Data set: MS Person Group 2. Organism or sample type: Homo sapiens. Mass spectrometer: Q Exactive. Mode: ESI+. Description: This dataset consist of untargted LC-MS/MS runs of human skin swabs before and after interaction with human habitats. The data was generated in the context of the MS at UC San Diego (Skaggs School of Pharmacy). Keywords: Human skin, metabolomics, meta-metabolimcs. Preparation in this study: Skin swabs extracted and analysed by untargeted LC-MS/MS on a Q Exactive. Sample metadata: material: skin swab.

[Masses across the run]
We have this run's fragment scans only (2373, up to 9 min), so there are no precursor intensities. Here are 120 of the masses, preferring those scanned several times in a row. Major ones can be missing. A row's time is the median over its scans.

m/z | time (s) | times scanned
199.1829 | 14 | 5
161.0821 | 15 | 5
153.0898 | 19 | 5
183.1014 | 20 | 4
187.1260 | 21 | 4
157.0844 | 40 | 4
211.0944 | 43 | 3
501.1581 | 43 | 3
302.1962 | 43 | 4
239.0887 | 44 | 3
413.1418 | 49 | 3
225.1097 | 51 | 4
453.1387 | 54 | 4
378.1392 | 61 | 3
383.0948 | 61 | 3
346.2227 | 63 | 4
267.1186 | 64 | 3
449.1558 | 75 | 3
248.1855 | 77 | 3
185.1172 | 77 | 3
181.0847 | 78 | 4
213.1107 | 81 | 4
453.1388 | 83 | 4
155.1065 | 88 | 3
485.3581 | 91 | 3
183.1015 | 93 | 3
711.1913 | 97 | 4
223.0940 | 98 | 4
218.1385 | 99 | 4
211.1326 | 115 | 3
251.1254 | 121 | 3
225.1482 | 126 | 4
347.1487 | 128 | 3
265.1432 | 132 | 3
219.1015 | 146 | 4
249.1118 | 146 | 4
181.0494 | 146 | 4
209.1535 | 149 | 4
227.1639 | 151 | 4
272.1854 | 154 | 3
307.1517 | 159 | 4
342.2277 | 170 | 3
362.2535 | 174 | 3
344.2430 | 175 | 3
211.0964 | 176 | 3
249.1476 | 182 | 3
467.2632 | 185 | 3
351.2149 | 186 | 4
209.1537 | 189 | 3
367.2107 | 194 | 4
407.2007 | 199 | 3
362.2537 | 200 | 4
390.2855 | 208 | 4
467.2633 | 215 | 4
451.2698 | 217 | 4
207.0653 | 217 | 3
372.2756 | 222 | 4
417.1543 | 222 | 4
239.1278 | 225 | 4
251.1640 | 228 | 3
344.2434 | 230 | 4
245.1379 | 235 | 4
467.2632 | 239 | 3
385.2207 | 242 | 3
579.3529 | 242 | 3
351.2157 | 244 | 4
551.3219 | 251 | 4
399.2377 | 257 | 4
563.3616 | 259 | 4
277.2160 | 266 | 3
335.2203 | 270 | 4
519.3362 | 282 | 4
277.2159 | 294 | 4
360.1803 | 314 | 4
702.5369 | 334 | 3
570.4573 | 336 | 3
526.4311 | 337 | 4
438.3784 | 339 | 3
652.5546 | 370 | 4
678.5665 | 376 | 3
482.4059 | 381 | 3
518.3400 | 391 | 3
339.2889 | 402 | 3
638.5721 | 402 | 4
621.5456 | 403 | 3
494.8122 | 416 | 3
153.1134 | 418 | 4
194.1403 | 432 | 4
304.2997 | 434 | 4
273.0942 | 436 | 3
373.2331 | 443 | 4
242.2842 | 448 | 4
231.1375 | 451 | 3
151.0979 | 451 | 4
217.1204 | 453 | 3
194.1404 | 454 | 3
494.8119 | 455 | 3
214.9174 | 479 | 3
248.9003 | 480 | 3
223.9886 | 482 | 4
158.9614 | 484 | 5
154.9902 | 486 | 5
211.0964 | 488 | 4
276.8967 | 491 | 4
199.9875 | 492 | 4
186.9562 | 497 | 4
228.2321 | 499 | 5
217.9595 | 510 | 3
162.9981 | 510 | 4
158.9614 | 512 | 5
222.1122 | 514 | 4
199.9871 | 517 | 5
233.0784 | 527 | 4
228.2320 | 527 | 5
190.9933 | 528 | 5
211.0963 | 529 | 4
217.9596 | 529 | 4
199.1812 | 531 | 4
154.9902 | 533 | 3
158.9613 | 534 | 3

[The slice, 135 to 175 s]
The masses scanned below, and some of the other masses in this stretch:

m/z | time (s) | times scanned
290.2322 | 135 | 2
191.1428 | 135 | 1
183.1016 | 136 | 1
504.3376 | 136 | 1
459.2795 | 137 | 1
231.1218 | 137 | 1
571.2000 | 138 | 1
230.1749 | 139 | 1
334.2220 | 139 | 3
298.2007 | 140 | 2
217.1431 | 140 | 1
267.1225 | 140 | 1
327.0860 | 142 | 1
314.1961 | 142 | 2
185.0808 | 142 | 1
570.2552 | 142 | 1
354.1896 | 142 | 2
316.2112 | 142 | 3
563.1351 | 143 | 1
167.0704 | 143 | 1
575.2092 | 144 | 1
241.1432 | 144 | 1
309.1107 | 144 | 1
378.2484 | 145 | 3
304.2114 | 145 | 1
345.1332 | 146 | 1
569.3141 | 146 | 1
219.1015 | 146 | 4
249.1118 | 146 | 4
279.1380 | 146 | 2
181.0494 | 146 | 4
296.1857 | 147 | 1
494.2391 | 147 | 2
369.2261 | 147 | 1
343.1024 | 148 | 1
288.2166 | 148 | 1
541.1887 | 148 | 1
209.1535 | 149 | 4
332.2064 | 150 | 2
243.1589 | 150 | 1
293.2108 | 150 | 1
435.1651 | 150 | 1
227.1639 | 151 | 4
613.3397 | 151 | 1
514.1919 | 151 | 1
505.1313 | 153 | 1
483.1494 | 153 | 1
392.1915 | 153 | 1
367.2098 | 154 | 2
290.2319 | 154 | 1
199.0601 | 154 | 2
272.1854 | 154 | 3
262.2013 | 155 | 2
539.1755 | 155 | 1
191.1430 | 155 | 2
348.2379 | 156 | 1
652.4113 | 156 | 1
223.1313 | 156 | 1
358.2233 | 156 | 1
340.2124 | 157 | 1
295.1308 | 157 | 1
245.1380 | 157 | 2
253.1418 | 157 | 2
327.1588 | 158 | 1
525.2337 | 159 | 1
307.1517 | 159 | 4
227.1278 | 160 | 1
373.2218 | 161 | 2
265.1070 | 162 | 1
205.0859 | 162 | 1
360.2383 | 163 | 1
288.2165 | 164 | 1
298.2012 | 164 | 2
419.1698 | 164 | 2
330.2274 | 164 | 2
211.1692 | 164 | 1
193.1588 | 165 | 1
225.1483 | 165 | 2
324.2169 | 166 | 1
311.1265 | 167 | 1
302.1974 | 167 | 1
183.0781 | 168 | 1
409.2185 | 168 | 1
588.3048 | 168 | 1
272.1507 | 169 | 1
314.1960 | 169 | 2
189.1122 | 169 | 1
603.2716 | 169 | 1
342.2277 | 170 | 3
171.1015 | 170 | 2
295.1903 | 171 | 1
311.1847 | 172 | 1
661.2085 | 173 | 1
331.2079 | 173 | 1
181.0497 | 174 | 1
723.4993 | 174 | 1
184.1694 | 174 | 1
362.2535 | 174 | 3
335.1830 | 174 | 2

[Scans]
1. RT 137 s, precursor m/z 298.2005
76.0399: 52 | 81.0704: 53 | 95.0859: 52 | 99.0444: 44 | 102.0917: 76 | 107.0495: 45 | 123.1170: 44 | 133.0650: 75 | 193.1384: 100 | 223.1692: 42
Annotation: Best ion formula, uncertain: C16H28NO4+. Estimated probability 0.76.
Annotated peaks:
m/z 76.0399 C2H6NO2+
m/z 81.0704 C6H9+
m/z 95.0859 C7H11+
m/z 99.0444 C5H7O2+
m/z 102.0917 C5H12NO+
m/z 107.0495 C7H7O+
m/z 123.1170 C9H15+
m/z 133.0650 C9H9O+
m/z 223.1692 C14H23O2+ loss of C2H5NO2

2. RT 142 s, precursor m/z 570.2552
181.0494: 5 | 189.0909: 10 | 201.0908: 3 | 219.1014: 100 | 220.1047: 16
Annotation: Tentatively 5'-Methoxyisolariciresinol 3alpha-O-beta-glucopyranoside, COc1cc2c(cc1O)C(c1cc(OC)c(O)c(OC)c1)C(COC1OC(CO)C(O)C(O)C1O)C(CO)C2 or a related isomer (C27H36O12, [M+NH4]+). Estimated probability 0.53. Likely class: Lignan glycosides.
Ranked candidates for C27H36O12 [M+NH4]+:
5'-Methoxyisolariciresinol 3alpha-O-beta-glucopyranoside, COc1cc2c(cc1O)C(c1cc(OC)c(O)c(OC)c1)C(COC1OC(CO)C(O)C(O)C1O)C(CO)C2 (0.18)
Lyoniside, COc1cc(C2c3c(cc(OC)c(O)c3OC)CC(CO)C2COC2OCC(O)C(O)C2O)cc(OC)c1O (0.13)
not listed (0.69)
Annotated peaks:
m/z 181.0494 C9H9O4+
m/z 189.0909 C12H13O2+
m/z 219.1014 C13H15O3+

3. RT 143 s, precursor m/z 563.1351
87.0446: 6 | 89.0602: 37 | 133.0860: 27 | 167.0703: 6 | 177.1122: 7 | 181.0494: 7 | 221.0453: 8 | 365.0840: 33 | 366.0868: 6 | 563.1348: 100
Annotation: Tentatively COc1cc(C(=O)OCC2OC(Oc3c(OC)cc(C(=O)O)cc3OC)C(O)C(O)C2O)cc(OC)c1O or a related isomer (C24H28O14, [M+Na]+). Estimated probability 0.51.
Ranked candidates for C24H28O14 [M+Na]+:
COc1cc(C(=O)OCC2OC(Oc3c(OC)cc(C(=O)O)cc3OC)C(O)C(O)C2O)cc(OC)c1O (0.41)
COc1cc(C(=O)OCC2OC(OC(=O)c3cc(OC)c(O)c(OC)c3)C(O)C(O)C2O)cc(OC)c1O (0.12)
not listed (0.47)
Annotated peaks:
m/z 87.0446 C4H7O2+
m/z 89.0602 C4H9O2+
m/z 133.0860 C6H13O3+
m/z 167.0703 C9H11O3+
m/z 177.1122 C8H17O4+
m/z 181.0494 C9H9O4+
m/z 221.0453 C11H9O5+
m/z 365.0840 C15H18NaO9+
m/z 563.1348 precursor

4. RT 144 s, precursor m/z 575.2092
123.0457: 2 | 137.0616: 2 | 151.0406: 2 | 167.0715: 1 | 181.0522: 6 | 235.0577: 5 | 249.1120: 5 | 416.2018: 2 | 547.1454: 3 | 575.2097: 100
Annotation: Elutes with scan 2, and together they fit one molecule, C27H36O12, as [M+NH4]+ there and [M+Na]+ here. That would make the ion C27H36NaO12+.

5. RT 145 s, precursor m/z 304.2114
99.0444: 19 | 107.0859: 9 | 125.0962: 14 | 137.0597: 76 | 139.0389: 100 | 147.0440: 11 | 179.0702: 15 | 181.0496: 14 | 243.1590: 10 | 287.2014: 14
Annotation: Best ion formula, uncertain: C15H30NO5+. A better scan would help confirm this. Estimated probability 0.70.
Annotated peaks:
m/z 99.0444 C5H7O2+
m/z 107.0859 C8H11+
m/z 137.0597 C8H9O2+
m/z 139.0389 C7H7O3+
m/z 147.0440 C9H7O2+
m/z 243.1590 C13H23O4+ loss of C2H7NO

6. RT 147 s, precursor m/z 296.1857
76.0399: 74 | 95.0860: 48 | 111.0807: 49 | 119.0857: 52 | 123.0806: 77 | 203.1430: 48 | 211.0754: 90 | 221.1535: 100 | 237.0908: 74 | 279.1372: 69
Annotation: Precursor loses C2H5NO2 to 221.1535. Small ions: 119.0857 C9H11+, 111.0807 C7H11O+, 95.0860 C7H11+, 76.0399 C2H6NO2+.

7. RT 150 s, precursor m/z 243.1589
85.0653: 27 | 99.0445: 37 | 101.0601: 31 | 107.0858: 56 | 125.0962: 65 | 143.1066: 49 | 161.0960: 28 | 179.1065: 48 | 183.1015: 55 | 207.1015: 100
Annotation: Ion C13H23O4+, likely [M+H]+ of C13H22O4; structure open. Estimated probability 0.90.
Annotated peaks:
m/z 85.0653 C5H9O+
m/z 99.0445 C5H7O2+
m/z 101.0601 C5H9O2+
m/z 107.0858 C8H11+
m/z 143.1066 C8H15O2+
m/z 161.0960 C11H13O+
m/z 179.1065 C11H15O2+
m/z 183.1015 C10H15O3+ loss of C3H8O

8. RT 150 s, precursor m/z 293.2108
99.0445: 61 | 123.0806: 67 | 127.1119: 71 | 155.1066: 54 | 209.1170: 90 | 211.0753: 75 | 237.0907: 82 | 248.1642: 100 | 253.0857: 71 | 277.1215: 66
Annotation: The ion is C18H29O3+. Estimated probability 0.98.
Annotated peaks:
m/z 99.0445 C5H7O2+
m/z 127.1119 C8H15O+
m/z 155.1066 C9H15O2+
m/z 209.1170 C12H17O3+ loss of C6H12

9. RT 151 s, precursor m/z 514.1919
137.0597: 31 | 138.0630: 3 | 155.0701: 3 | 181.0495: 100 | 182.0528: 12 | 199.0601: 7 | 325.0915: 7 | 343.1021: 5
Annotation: Tentatively COc1cc(CO)ccc1OC1OC(COC(=O)c2cc(OC)c(O)c(OC)c2)C(O)C(O)C1O or a related isomer (C23H28O12, [M+NH4]+). Estimated probability 0.58. Likely class: Tannins.
Annotated peaks:
m/z 137.0597 C8H9O2+
m/z 181.0495 C9H9O4+
m/z 199.0601 C9H11O5+
m/z 325.0915 C15H17O8+
m/z 343.1021 C15H19O9+

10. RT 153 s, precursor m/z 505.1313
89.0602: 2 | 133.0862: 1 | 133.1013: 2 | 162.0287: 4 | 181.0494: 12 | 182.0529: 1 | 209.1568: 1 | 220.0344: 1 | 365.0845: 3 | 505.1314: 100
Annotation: Tentatively 4-Hydroxy-2-methoxyphenol 1-O-(6-O-syringoyl)glucoside, COc1cc(O)ccc1OC1OC(COC(=O)c2cc(OC)c(O)c(OC)c2)C(O)C(O)C1O or a related isomer (C22H26O12, [M+Na]+). Estimated probability 0.52. Likely class: Tannins.
Ranked candidates for C22H26O12 [M+Na]+:
4-Hydroxy-2-methoxyphenol 1-O-(6-O-syringoyl)glucoside, COc1cc(O)ccc1OC1OC(COC(=O)c2cc(OC)c(O)c(OC)c2)C(O)C(O)C1O (0.27)
COc1cc(OC2OC(COC(=O)c3cc(OC)c(O)c(OC)c3)C(O)C(O)C2O)ccc1O (0.13)
not listed (0.60)
Annotated peaks:
m/z 89.0602 C4H9O2+
m/z 133.0862 C6H13O3+
m/z 133.1013 C10H13+
m/z 162.0287 C7H7NaO3+•
m/z 181.0494 C9H9O4+
m/z 220.0344 C9H9NaO5+•
m/z 365.0845 C15H18NaO9+
m/z 505.1314 precursor

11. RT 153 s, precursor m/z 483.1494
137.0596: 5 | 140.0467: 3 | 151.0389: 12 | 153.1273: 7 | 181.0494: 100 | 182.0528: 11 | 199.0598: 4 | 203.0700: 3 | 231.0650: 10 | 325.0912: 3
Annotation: Appears at about the same time as scan 10, and together they fit one molecule, C22H26O12, as [M+Na]+ there and [M+H]+ here. So this ion is probably C22H27O12+.
Ranked candidates for C22H26O12 [M+H]+:
COc1cc(OC2OC(COC(=O)c3cc(OC)c(O)c(OC)c3)C(O)C(O)C2O)ccc1O (0.13)
4-Hydroxy-2-methoxyphenol 1-O-(6-O-syringoyl)glucoside, COc1cc(O)ccc1OC1OC(COC(=O)c2cc(OC)c(O)c(OC)c2)C(O)C(O)C1O (0.07)
not listed (0.80)
Annotated peaks:
m/z 137.0596 C8H9O2+
m/z 151.0389 C8H7O3+
m/z 153.1273 C10H17O+
m/z 181.0494 C9H9O4+
m/z 231.0650 C13H11O4+

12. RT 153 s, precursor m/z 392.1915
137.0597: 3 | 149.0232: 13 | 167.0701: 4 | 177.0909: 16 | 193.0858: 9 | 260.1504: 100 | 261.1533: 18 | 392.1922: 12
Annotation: Likely magnesium adduct ion: MgC16H33N2O5Cl+. Estimated probability 0.54.

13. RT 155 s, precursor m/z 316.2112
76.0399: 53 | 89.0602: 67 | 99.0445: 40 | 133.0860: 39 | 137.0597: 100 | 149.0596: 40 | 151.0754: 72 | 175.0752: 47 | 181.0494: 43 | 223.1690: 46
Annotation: Ion C16H30NO5+, likely [M+H]+ of C16H29NO5; structure open. Estimated probability 0.80. Likely class: Carboxylic acids and derivatives.
Annotated peaks:
m/z 76.0399 C2H6NO2+
m/z 89.0602 C4H9O2+
m/z 99.0445 C5H7O2+
m/z 133.0860 C6H13O3+
m/z 137.0597 C8H9O2+
m/z 149.0596 C9H9O2+
m/z 151.0754 C9H11O2+
m/z 223.1690 C14H23O2+ loss of C2H7NO3

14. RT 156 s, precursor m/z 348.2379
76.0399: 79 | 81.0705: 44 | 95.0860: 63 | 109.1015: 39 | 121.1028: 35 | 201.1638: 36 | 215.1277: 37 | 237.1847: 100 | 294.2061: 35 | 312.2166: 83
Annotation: Ion C17H34NO6+, likely [M+H]+ of C17H33NO6; structure open. Estimated probability 0.97.
Annotated peaks:
m/z 76.0399 C2H6NO2+
m/z 81.0705 C6H9+
m/z 95.0860 C7H11+
m/z 109.1015 C8H13+
m/z 201.1638 C15H21+
m/z 215.1277 C11H19O4+
m/z 237.1847 C15H25O2+
m/z 294.2061 C17H28NO3+ loss of 3 H2O
m/z 312.2166 C17H30NO4+ loss of 2 H2O

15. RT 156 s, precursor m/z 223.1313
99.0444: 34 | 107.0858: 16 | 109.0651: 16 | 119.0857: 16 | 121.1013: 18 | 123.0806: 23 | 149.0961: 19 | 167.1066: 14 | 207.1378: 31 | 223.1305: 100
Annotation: Small ions: 119.0857 C9H11+, 109.0651 C7H9O+, 107.0858 C8H11+, 99.0444 C5H7O2+.

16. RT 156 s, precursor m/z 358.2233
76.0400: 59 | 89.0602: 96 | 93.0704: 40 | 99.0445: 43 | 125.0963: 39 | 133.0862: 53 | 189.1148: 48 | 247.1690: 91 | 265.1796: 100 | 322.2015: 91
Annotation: Ion C18H32NO6+, likely [M+H]+ of C18H31NO6; structure open. Estimated probability 0.84.
Annotated peaks:
m/z 76.0400 C2H6NO2+
m/z 89.0602 C4H9O2+
m/z 93.0704 C7H9+
m/z 99.0445 C5H7O2+
m/z 133.0862 C6H13O3+
m/z 189.1148 C12H15NO+•
m/z 247.1690 C16H23O2+
m/z 265.1796 C16H25O3+ loss of C2H7NO3
m/z 322.2015 C18H28NO4+ loss of 2 H2O

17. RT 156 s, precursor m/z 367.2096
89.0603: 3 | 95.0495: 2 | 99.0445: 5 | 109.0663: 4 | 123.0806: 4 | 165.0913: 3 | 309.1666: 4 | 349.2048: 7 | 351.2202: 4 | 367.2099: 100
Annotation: Best ion formula, uncertain: C18H32NaO6+. Estimated probability 0.77.
Annotated peaks:
m/z 89.0603 C4H9O2+
m/z 95.0495 C6H7O+
m/z 99.0445 C5H7O2+
m/z 165.0913 C10H13O2+
m/z 309.1666 C15H26NaO5+ loss of C3H6O
m/z 367.2099 precursor

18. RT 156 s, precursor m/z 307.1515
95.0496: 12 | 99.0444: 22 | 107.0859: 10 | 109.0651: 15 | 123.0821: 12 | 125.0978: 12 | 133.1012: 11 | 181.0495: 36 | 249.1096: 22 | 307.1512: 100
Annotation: Ion C15H24NaO5+, likely [M+Na]+ of C15H24O5; structure open. Estimated probability 0.86.
Annotated peaks:
m/z 95.0496 C6H7O+
m/z 99.0444 C5H7O2+
m/z 107.0859 C8H11+
m/z 109.0651 C7H9O+
m/z 133.1012 C10H13+
m/z 181.0495 C9H9O4+
m/z 249.1096 C12H18NaO4+ loss of C3H6O
m/z 307.1512 precursor

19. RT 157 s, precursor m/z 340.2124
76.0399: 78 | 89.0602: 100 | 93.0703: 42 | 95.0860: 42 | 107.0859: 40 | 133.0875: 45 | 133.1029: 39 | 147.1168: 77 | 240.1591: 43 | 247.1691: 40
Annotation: Elutes with scan 16, and the two masses fit one molecule, C18H31NO6, as [M+H]+ there and [M+H-H2O]+ here. So this ion is probably C18H30NO5+.
Annotated peaks:
m/z 76.0399 C2H6NO2+
m/z 93.0703 C7H9+
m/z 95.0860 C7H11+
m/z 107.0859 C8H11+
m/z 147.1168 C11H15+
m/z 240.1591 C13H22NO3+
m/z 247.1691 C16H23O2+ loss of C2H7NO3

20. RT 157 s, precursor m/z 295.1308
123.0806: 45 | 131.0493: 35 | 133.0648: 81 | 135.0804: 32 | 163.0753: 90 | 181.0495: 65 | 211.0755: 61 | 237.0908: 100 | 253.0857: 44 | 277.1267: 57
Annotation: Ranked ion formulas (unconfirmed): C11H23N2O5S+ 0.09.

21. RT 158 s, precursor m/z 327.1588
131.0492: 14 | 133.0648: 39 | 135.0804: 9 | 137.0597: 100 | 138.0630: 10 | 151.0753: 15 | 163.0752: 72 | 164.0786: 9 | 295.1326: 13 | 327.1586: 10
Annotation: The ion is C20H23O4+. Estimated probability 1.00.
Annotated peaks:
m/z 131.0492 C9H7O+
m/z 133.0648 C9H9O+
m/z 137.0597 C8H9O2+
m/z 151.0753 C9H11O2+
m/z 163.0752 C10H11O2+
m/z 295.1326 C19H19O3+ loss of CH4O
m/z 327.1586 precursor

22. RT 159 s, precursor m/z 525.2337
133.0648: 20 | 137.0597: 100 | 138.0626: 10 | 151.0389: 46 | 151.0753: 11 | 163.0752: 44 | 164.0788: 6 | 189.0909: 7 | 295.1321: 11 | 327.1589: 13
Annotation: Tentatively Secoisolariciresinol monoglucoside, COc1cc(CC(CO)C(COC2OC(CO)C(O)C(O)C2O)Cc2ccc(O)c(OC)c2)ccc1O or a related isomer (C26H36O11, [M+H]+). Estimated probability 0.51. Likely class: Lignan glycosides.
Ranked candidates for C26H36O11 [M+H]+:
Secoisolariciresinol monoglucoside, COc1cc(CC(CO)C(COC2OC(CO)C(O)C(O)C2O)Cc2ccc(O)c(OC)c2)ccc1O (0.27)
not listed (0.73)
Annotated peaks:
m/z 133.0648 C9H9O+
m/z 137.0597 C8H9O2+
m/z 151.0389 C8H7O3+
m/z 151.0753 C9H11O2+
m/z 163.0752 C10H11O2+
m/z 189.0909 C12H13O2+
m/z 327.1589 C20H23O4+

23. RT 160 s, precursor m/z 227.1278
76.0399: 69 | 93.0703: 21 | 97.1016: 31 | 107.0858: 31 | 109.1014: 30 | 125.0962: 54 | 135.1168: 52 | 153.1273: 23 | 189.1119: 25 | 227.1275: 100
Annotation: Ion C12H19O4+, likely [M+H]+ of C12H18O4; structure open. Estimated probability 0.79.
Annotated peaks:
m/z 93.0703 C7H9+
m/z 97.1016 C7H13+
m/z 107.0858 C8H11+
m/z 109.1014 C8H13+
m/z 135.1168 C10H15+ loss of C2H4O4
m/z 153.1273 C10H17O+ loss of C2H2O3
m/z 189.1119 C9H17O4+ loss of C3H2
m/z 227.1275 precursor

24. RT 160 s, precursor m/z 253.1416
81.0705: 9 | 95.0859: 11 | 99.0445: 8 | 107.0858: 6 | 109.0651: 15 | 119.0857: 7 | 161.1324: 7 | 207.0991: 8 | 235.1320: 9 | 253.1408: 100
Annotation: Best ion formula, uncertain: C12H22NaO4+. The call may need more than this one scan. Estimated probability 0.60.
Annotated peaks:
m/z 81.0705 C6H9+
m/z 95.0859 C7H11+
m/z 99.0445 C5H7O2+
m/z 107.0858 C8H11+
m/z 109.0651 C7H9O+
m/z 119.0857 C9H11+
m/z 161.1324 C12H17+
m/z 207.0991 C10H16NaO3+ loss of C2H6O
m/z 253.1408 precursor

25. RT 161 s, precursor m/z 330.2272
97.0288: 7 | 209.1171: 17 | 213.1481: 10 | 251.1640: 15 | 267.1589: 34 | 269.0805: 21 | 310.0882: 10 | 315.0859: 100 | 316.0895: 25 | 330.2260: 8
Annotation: Best ion formula, uncertain: C17H32NO5+. A better scan would help confirm this. Much of the strong signal is not assigned to this ion.

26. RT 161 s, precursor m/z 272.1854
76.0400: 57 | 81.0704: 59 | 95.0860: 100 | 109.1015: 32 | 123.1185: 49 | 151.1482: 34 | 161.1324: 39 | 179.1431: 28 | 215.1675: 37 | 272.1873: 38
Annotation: Tentatively the lipid FA 12:1;O amide of glycine (C14H25NO4, [M+H]+). Estimated probability 0.65.
Annotated peaks:
m/z 76.0400 C2H6NO2+
m/z 81.0704 C6H9+
m/z 95.0860 C7H11+
m/z 109.1015 C8H13+
m/z 151.1482 C11H19+
m/z 161.1324 C12H17+
m/z 179.1431 C12H19O+ loss of C2H7NO3
m/z 272.1873 precursor

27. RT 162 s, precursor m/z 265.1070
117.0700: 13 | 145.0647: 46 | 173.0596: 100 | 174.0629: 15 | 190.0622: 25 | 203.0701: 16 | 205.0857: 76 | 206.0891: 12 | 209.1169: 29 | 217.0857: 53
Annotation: The ion is C14H17O5+. Estimated probability 1.00.
Annotated peaks:
m/z 117.0700 C9H9+
m/z 145.0647 C10H9O+
m/z 173.0596 C11H9O2+ loss of C3H8O3
m/z 190.0622 C11H10O3+•
m/z 203.0701 C12H11O3+ loss of C2H6O2
m/z 205.0857 C12H13O3+ loss of C2H4O2
m/z 209.1169 C12H17O3+ loss of C2O2
m/z 217.0857 C13H13O3+ loss of CH4O2

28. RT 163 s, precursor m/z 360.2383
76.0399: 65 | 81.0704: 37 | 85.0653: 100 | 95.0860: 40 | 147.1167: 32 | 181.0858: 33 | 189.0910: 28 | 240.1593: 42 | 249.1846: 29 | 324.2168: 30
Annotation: Ion C18H34NO6+, likely [M+H]+ of C18H33NO6; structure open. Estimated probability 0.93. Likely class: Carboxylic acids and derivatives.
Annotated peaks:
m/z 76.0399 C2H6NO2+
m/z 81.0704 C6H9+
m/z 85.0653 C5H9O+
m/z 95.0860 C7H11+
m/z 147.1167 C11H15+
m/z 181.0858 C10H13O3+
m/z 189.0910 C12H13O2+
m/z 240.1593 C13H22NO3+
m/z 249.1846 C16H25O2+
m/z 324.2168 C18H30NO4+ loss of 2 H2O

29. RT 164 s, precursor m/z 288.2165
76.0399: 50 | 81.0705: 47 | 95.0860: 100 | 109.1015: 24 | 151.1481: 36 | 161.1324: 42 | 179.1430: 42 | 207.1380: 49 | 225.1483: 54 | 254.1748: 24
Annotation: Best ion formula, uncertain: C15H30NO4+. Estimated probability 0.78.
Annotated peaks:
m/z 76.0399 C2H6NO2+
m/z 81.0705 C6H9+
m/z 95.0860 C7H11+
m/z 109.1015 C8H13+
m/z 151.1481 C11H19+
m/z 161.1324 C12H17+
m/z 179.1430 C12H19O+
m/z 207.1380 C13H19O2+
m/z 225.1483 C13H21O3+
m/z 254.1748 C14H24NO3+

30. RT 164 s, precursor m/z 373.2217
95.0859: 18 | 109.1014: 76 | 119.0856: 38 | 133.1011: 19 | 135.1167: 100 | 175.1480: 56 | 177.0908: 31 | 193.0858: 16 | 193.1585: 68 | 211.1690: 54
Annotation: Ion C19H33O7+, likely [M+H]+ of C19H32O7; structure open. Estimated probability 0.97. Likely class: Fatty Acyls.
Ranked candidates for C19H32O7 [M+H]+:
CC1=CC(=O)CC(C)(C)C1CCC(C)OC1OC(CO)C(O)C(O)C1O (0.12)
not listed (0.88)
Annotated peaks:
m/z 95.0859 C7H11+
m/z 109.1014 C8H13+
m/z 119.0856 C9H11+
m/z 133.1011 C10H13+
m/z 135.1167 C10H15+
m/z 175.1480 C13H19+
m/z 177.0908 C11H13O2+
m/z 193.0858 C11H13O3+
m/z 193.1585 C13H21O+
m/z 211.1690 C13H23O2+

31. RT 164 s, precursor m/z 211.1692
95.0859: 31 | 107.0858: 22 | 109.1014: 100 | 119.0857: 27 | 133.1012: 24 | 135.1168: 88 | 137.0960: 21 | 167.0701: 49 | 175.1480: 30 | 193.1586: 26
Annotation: Ion C13H23O2+, likely [M+H]+ of C13H22O2; structure open. Estimated probability 0.82.
Annotated peaks:
m/z 95.0859 C7H11+
m/z 107.0858 C8H11+
m/z 109.1014 C8H13+
m/z 133.1012 C10H13+
m/z 135.1168 C10H15+ loss of C3H8O2
m/z 137.0960 C9H13O+ loss of C4H10O
m/z 175.1480 C13H19+ loss of 2 H2O
m/z 193.1586 C13H21O+ loss of H2O

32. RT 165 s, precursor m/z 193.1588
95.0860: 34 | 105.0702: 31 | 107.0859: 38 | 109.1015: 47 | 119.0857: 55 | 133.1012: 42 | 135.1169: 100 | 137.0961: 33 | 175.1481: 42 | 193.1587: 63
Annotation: Elutes with scan 31, and together they fit one molecule, C13H22O2, as [M+H]+ there and [M+H-H2O]+ here. That would make the ion C13H21O+.
Annotated peaks:
m/z 95.0860 C7H11+ loss of C6H10O
m/z 105.0702 C8H9+ loss of C5H12O
m/z 107.0859 C8H11+ loss of C5H10O
m/z 109.1015 C8H13+ loss of C5H8O
m/z 119.0857 C9H11+ loss of C4H10O
m/z 133.1012 C10H13+ loss of C3H8O
m/z 135.1169 C10H15+ loss of C3H6O
m/z 137.0961 C9H13O+ loss of C4H8
m/z 175.1481 C13H19+ loss of H2O
m/z 193.1587 precursor

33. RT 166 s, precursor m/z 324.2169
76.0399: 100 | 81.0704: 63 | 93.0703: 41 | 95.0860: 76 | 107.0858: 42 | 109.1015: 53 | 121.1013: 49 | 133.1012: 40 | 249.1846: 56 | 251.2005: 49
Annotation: Elutes with scan 28, and together they fit one molecule, C18H33NO6, as [M+H]+ there and [M+H-2H2O]+ here. That would make the ion C18H30NO4+.
Annotated peaks:
m/z 76.0399 C2H6NO2+
m/z 81.0704 C6H9+
m/z 93.0703 C7H9+
m/z 95.0860 C7H11+
m/z 107.0858 C8H11+
m/z 109.1015 C8H13+
m/z 133.1012 C10H13+
m/z 249.1846 C16H25O2+ loss of C2H5NO2
m/z 251.2005 C16H27O2+ loss of C2H3NO2

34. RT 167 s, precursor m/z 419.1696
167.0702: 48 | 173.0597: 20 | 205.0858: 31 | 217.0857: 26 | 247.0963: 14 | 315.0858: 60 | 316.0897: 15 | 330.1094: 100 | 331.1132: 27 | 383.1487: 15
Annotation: [M+H]+ of C22H26O8; probably syringaresinol, COc1cc(C2OCC3C(c4cc(OC)c(O)c(OC)c4)OCC23)cc(OC)c1O or a near isomer. Estimated probability 0.80.
Ranked candidates for C22H26O8 [M+H]+:
syringaresinol, COc1cc(C2OCC3C(c4cc(OC)c(O)c(OC)c4)OCC23)cc(OC)c1O (0.45)
not listed (0.55)
Annotated peaks:
m/z 167.0702 C9H11O3+
m/z 173.0597 C11H9O2+
m/z 205.0858 C12H13O3+
m/z 217.0857 C13H13O3+
m/z 247.0963 C14H15O4+
m/z 315.0858 C17H15O6+
m/z 330.1094 C18H18O6+•
m/z 383.1487 C22H23O6+ loss of 2 H2O

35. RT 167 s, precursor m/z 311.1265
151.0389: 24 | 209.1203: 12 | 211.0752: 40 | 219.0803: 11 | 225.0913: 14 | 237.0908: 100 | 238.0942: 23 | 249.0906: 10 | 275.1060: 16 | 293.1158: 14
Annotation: Precursor loses H2O to 293.1158, 2 H2O to 275.1060. Ranked ion formulas (unconfirmed): C19H19O4+ 0.66; C11H23N2O6S+ 0.20; C14H20ClN4O2+ 0.10. Assuming C19H19O4+: peaks explained: 275.1060 C19H15O2+, 249.0906 C17H13O2+, 237.0908 C16H13O2+, 225.0913 C15H13O2+, 219.0803 C16H11O+, 211.0752 C14H11O2+, 151.0389 C8H7O3+.

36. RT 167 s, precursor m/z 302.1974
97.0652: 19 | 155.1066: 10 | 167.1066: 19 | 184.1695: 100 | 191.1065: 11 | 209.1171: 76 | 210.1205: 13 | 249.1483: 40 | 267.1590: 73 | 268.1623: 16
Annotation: The ion is C15H28NO5+. Estimated probability 1.00.
Annotated peaks:
m/z 97.0652 C6H9O+
m/z 155.1066 C9H15O2+
m/z 167.1066 C10H15O2+
m/z 184.1695 C11H22NO+
m/z 191.1065 C12H15O2+
m/z 209.1171 C12H17O3+
m/z 249.1483 C15H21O3+ loss of 2 H2O + NH3
m/z 267.1590 C15H23O4+ loss of H2O + NH3

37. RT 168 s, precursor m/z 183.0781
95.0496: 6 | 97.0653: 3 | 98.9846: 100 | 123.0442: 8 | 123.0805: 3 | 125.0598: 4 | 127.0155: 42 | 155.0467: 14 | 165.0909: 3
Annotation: Best structure, with high confidence: Triethyl phosphate, CCOP(=O)(OCC)OCC (C6H15O4P, [M+H]+). Estimated probability 0.96. Likely class: Organic phosphoric acids and derivatives.
Ranked candidates for C6H15O4P [M+H]+:
Triethyl phosphate, CCOP(=O)(OCC)OCC (0.96)
not listed (0.04)
Annotated peaks:
m/z 95.0496 C6H7O+
m/z 98.9846 H4O4P+ loss of C6H12
m/z 127.0155 C2H8O4P+ loss of C4H8
m/z 155.0467 C4H12O4P+ loss of C2H4

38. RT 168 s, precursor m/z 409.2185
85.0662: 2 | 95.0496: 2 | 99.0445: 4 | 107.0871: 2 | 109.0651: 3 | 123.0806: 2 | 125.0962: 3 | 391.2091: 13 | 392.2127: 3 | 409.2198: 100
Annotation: Ion C20H34NaO7+, likely [M+Na]+ of C20H34O7; structure open. Estimated probability 0.85.
Annotated peaks:
m/z 95.0496 C6H7O+
m/z 99.0445 C5H7O2+
m/z 109.0651 C7H9O+
m/z 391.2091 C20H32NaO6+ loss of H2O
m/z 409.2198 precursor

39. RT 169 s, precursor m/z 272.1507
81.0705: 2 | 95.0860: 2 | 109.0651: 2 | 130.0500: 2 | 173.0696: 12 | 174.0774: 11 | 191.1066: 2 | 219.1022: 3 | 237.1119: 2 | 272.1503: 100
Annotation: Tentatively 1,N6-4-Oxo-(2E)-nonenal-adenine, CCCCCC(=O)Cc1cnc2c3[nH]cnc3ncn12 (C14H17N5O, [M+H]+). Estimated probability 0.68.
Ranked candidates for C14H17N5O [M+H]+:
1,N6-4-Oxo-(2E)-nonenal-adenine, CCCCCC(=O)Cc1cnc2c3[nH]cnc3ncn12 (0.68)
not listed (0.32)
Annotated peaks:
m/z 81.0705 C6H9+
m/z 95.0860 C7H11+
m/z 109.0651 C7H9O+
m/z 173.0696 C8H7N5+•
m/z 174.0774 C8H8N5+ loss of C6H10O
m/z 191.1066 C10H13N3O+•
m/z 272.1503 precursor

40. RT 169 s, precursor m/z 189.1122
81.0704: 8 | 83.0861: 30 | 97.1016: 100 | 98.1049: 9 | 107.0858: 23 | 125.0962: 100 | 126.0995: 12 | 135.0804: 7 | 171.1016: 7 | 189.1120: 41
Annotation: The ion is C9H17O4+. Estimated probability 1.00. Likely class: Fatty Acyls.
Annotated peaks:
m/z 81.0704 C6H9+
m/z 83.0861 C6H11+
m/z 97.1016 C7H13+ loss of C2H4O4
m/z 107.0858 C8H11+
m/z 171.1016 C9H15O3+ loss of H2O
m/z 189.1120 precursor

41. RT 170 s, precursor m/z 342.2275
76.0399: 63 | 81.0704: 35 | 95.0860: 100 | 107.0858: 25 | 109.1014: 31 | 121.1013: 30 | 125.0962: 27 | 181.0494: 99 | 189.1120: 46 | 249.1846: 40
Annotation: Small ions: 109.1014 C8H13+, 107.0858 C8H11+, 95.0860 C7H11+, 81.0704 C6H9+, 76.0399 C2H6NO2+.

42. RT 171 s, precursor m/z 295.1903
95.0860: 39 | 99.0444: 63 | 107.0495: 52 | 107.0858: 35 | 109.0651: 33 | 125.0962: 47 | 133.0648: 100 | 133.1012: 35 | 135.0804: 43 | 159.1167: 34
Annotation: Ion C17H27O4+, likely [M+H]+ of C17H26O4; structure open. Estimated probability 0.98.
Annotated peaks:
m/z 95.0860 C7H11+
m/z 99.0444 C5H7O2+
m/z 107.0495 C7H7O+
m/z 107.0858 C8H11+
m/z 109.0651 C7H9O+
m/z 133.0648 C9H9O+
m/z 133.1012 C10H13+
m/z 159.1167 C12H15+

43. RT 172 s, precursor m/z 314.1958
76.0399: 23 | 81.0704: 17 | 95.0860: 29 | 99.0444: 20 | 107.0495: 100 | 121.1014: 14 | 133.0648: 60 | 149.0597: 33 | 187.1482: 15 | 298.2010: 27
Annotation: The ion is C16H28NO5+. Estimated probability 0.99.
Annotated peaks:
m/z 76.0399 C2H6NO2+
m/z 81.0704 C6H9+
m/z 95.0860 C7H11+
m/z 99.0444 C5H7O2+
m/z 107.0495 C7H7O+
m/z 133.0648 C9H9O+
m/z 149.0597 C9H9O2+
m/z 187.1482 C14H19+

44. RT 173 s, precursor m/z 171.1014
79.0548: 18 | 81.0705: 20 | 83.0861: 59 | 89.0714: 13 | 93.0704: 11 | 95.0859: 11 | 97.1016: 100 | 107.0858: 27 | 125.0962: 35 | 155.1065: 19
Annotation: The ion is C9H15O3+. Estimated probability 1.00.
Annotated peaks:
m/z 79.0548 C6H7+ loss of C3H8O3
m/z 81.0705 C6H9+ loss of C3H6O3
m/z 83.0861 C6H11+ loss of C3H4O3
m/z 93.0704 C7H9+ loss of C2H6O3
m/z 95.0859 C7H11+ loss of C2H4O3
m/z 97.1016 C7H13+ loss of C2H2O3
m/z 107.0858 C8H11+ loss of CH2O2 + H2O

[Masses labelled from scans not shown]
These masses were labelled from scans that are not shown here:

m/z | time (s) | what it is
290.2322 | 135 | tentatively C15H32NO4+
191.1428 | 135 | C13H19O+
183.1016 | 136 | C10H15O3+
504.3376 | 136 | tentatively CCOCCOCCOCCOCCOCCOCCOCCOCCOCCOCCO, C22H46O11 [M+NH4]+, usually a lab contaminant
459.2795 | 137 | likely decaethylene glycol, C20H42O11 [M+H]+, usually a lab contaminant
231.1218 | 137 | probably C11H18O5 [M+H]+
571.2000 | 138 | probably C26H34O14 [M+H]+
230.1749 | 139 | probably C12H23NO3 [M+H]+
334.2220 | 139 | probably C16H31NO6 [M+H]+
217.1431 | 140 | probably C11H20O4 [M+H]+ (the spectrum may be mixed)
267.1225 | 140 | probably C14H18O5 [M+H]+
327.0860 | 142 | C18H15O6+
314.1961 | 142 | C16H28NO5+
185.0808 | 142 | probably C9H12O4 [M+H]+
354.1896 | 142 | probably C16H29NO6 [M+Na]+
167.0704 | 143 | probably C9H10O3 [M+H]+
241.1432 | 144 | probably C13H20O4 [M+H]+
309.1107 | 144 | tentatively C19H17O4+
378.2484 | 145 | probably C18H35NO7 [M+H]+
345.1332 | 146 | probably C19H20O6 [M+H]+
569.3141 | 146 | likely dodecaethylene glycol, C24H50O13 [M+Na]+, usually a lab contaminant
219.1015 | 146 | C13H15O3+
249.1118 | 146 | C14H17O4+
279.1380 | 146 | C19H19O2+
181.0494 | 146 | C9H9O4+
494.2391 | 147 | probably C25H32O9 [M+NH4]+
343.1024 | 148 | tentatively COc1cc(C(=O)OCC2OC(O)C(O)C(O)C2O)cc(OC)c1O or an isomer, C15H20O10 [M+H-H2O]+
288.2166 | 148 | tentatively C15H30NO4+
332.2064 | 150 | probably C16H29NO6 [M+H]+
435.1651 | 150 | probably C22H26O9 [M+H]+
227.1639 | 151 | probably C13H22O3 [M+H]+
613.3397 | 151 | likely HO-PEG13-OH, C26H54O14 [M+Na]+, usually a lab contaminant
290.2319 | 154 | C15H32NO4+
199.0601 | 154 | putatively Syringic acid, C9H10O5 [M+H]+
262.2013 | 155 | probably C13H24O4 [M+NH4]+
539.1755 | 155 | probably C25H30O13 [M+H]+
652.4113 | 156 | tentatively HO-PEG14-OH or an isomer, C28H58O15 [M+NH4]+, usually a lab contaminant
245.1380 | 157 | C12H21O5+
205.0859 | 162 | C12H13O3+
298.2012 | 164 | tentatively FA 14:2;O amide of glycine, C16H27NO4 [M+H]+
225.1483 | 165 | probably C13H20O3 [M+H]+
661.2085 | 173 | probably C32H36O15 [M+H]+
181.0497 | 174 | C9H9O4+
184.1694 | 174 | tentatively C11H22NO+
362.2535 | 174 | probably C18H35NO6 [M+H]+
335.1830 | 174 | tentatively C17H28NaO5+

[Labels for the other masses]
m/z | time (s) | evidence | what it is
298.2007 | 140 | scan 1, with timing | probably [M+H-2H2O]+ of the molecule that gives 334.2220 (C16H31NO6)
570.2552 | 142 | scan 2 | tentatively 5'-Methoxyisolariciresinol 3alpha-O-beta-glucopyranoside or an isomer, C27H36O12 [M+NH4]+
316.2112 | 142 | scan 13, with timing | probably [M+H-H2O]+ of the molecule that gives 334.2220 (C16H31NO6)
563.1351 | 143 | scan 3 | tentatively COc1cc(C(=O)OCC2OC(Oc3c(OC)cc(C(=O)O)cc3OC)C(O)C(O)C2O)cc(OC)c1O or an isomer, C24H28O14 [M+Na]+
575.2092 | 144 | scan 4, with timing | probably [M+Na]+ of the molecule that gives 570.2552 (C27H36O12)
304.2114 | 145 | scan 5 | tentatively C15H30NO5+
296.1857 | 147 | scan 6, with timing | probably [M+H-2H2O]+ of the molecule that gives 332.2064 (C16H29NO6)
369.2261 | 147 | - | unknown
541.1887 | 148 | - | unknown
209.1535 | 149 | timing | probably [M+H-H2O]+ of the molecule that gives 227.1639 (C13H22O3)
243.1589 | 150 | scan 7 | probably C13H22O4 [M+H]+
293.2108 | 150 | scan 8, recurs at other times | C18H29O3+ (perhaps background, or a peak's tail)
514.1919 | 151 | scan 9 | tentatively COc1cc(CO)ccc1OC1OC(COC(=O)c2cc(OC)c(O)c(OC)c2)C(O)C(O)C1O or an isomer, C23H28O12 [M+NH4]+
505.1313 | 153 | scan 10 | tentatively 4-Hydroxy-2-methoxyphenol 1-O-(6-O-syringoyl)glucoside or an isomer, C22H26O12 [M+Na]+
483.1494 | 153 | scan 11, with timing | probably [M+H]+ of the molecule that gives 505.1313 (C22H26O12)
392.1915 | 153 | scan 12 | probably a magnesium adduct ion
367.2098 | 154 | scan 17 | tentatively C18H32NaO6+
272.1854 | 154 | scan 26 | tentatively FA 12:1;O amide of glycine, C14H25NO4 [M+H]+
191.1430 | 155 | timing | probably [M+H-2H2O]+ of the molecule that gives 227.1639 (C13H22O3)
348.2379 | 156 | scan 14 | probably C17H33NO6 [M+H]+
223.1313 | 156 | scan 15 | unknown
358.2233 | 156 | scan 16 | probably C18H31NO6 [M+H]+
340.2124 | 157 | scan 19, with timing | probably [M+H-H2O]+ of the molecule that gives 358.2233 (C18H31NO6)
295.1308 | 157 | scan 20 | unknown
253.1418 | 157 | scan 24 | tentatively C12H22NaO4+
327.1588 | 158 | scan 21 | C20H23O4+
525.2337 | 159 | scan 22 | tentatively Secoisolariciresinol monoglucoside or an isomer, C26H36O11 [M+H]+
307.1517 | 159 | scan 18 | probably C15H24O5 [M+Na]+
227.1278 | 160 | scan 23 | probably C12H18O4 [M+H]+
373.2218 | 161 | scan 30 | probably C19H32O7 [M+H]+
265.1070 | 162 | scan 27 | C14H17O5+
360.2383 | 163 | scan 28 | probably C18H33NO6 [M+H]+
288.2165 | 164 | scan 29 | tentatively C15H30NO4+
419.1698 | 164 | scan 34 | likely syringaresinol or an isomer, C22H26O8 [M+H]+
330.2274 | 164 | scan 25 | tentatively C17H32NO5+ (the spectrum may be mixed)
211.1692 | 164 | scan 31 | probably C13H22O2 [M+H]+
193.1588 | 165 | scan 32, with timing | probably [M+H-H2O]+ of the molecule that gives 211.1692 (C13H22O2)
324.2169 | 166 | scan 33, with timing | probably [M+H-2H2O]+ of the molecule that gives 360.2383 (C18H33NO6)
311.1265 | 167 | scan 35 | unknown
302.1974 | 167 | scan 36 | C15H28NO5+
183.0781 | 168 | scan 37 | Triethyl phosphate, C6H15O4P [M+H]+, usually a lab contaminant
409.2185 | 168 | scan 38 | probably C20H34O7 [M+Na]+
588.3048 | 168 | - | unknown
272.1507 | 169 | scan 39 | tentatively 1,N6-4-Oxo-(2E)-nonenal-adenine, C14H17N5O [M+H]+
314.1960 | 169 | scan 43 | C16H28NO5+
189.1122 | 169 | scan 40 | C9H17O4+
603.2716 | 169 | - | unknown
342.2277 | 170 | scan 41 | unknown
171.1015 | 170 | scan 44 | C9H15O3+
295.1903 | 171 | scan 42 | probably C17H26O4 [M+H]+
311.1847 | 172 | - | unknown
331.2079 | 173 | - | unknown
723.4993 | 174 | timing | probably [2M+H]+ of the molecule that gives 362.2535 (C18H35NO6)

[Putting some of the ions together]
- At 139 s, 3 masses probably come from one molecule, C16H31NO6: 334.2220 [M+H]+, 316.2112 [M+H-H2O]+ and 298.2007 [M+H-2H2O]+.
- At 142 s, 2 masses probably come from one molecule, tentatively 5'-Methoxyisolariciresinol 3alpha-O-beta-glucopyranoside or an isomer (C27H36O12): 570.2552 [M+NH4]+ and 575.2092 [M+Na]+.
- At 150 s, 2 masses probably come from one molecule, C16H29NO6: 332.2064 [M+H]+ and 296.1857 [M+H-2H2O]+.
- At 151 s, 3 masses probably come from one molecule, C13H22O3: 227.1639 [M+H]+, 209.1535 [M+H-H2O]+ and 191.1430 [M+H-2H2O]+.
- At 153 s, 2 masses probably come from one molecule, tentatively 4-Hydroxy-2-methoxyphenol 1-O-(6-O-syringoyl)glucoside or an isomer (C22H26O12): 505.1313 [M+Na]+ and 483.1494 [M+H]+.
- At 156 s, 2 masses probably come from one molecule, C18H31NO6: 358.2233 [M+H]+ and 340.2124 [M+H-H2O]+.
- At 163 s, 2 masses probably come from one molecule, C18H33NO6: 360.2383 [M+H]+ and 324.2169 [M+H-2H2O]+.
- At 164 s, 2 masses probably come from one molecule, C13H22O2: 211.1692 [M+H]+ and 193.1588 [M+H-H2O]+.
- At 174 s, 2 masses probably come from one molecule, C18H35NO6: 362.2535 [M+H]+ and 723.4993 [2M+H]+.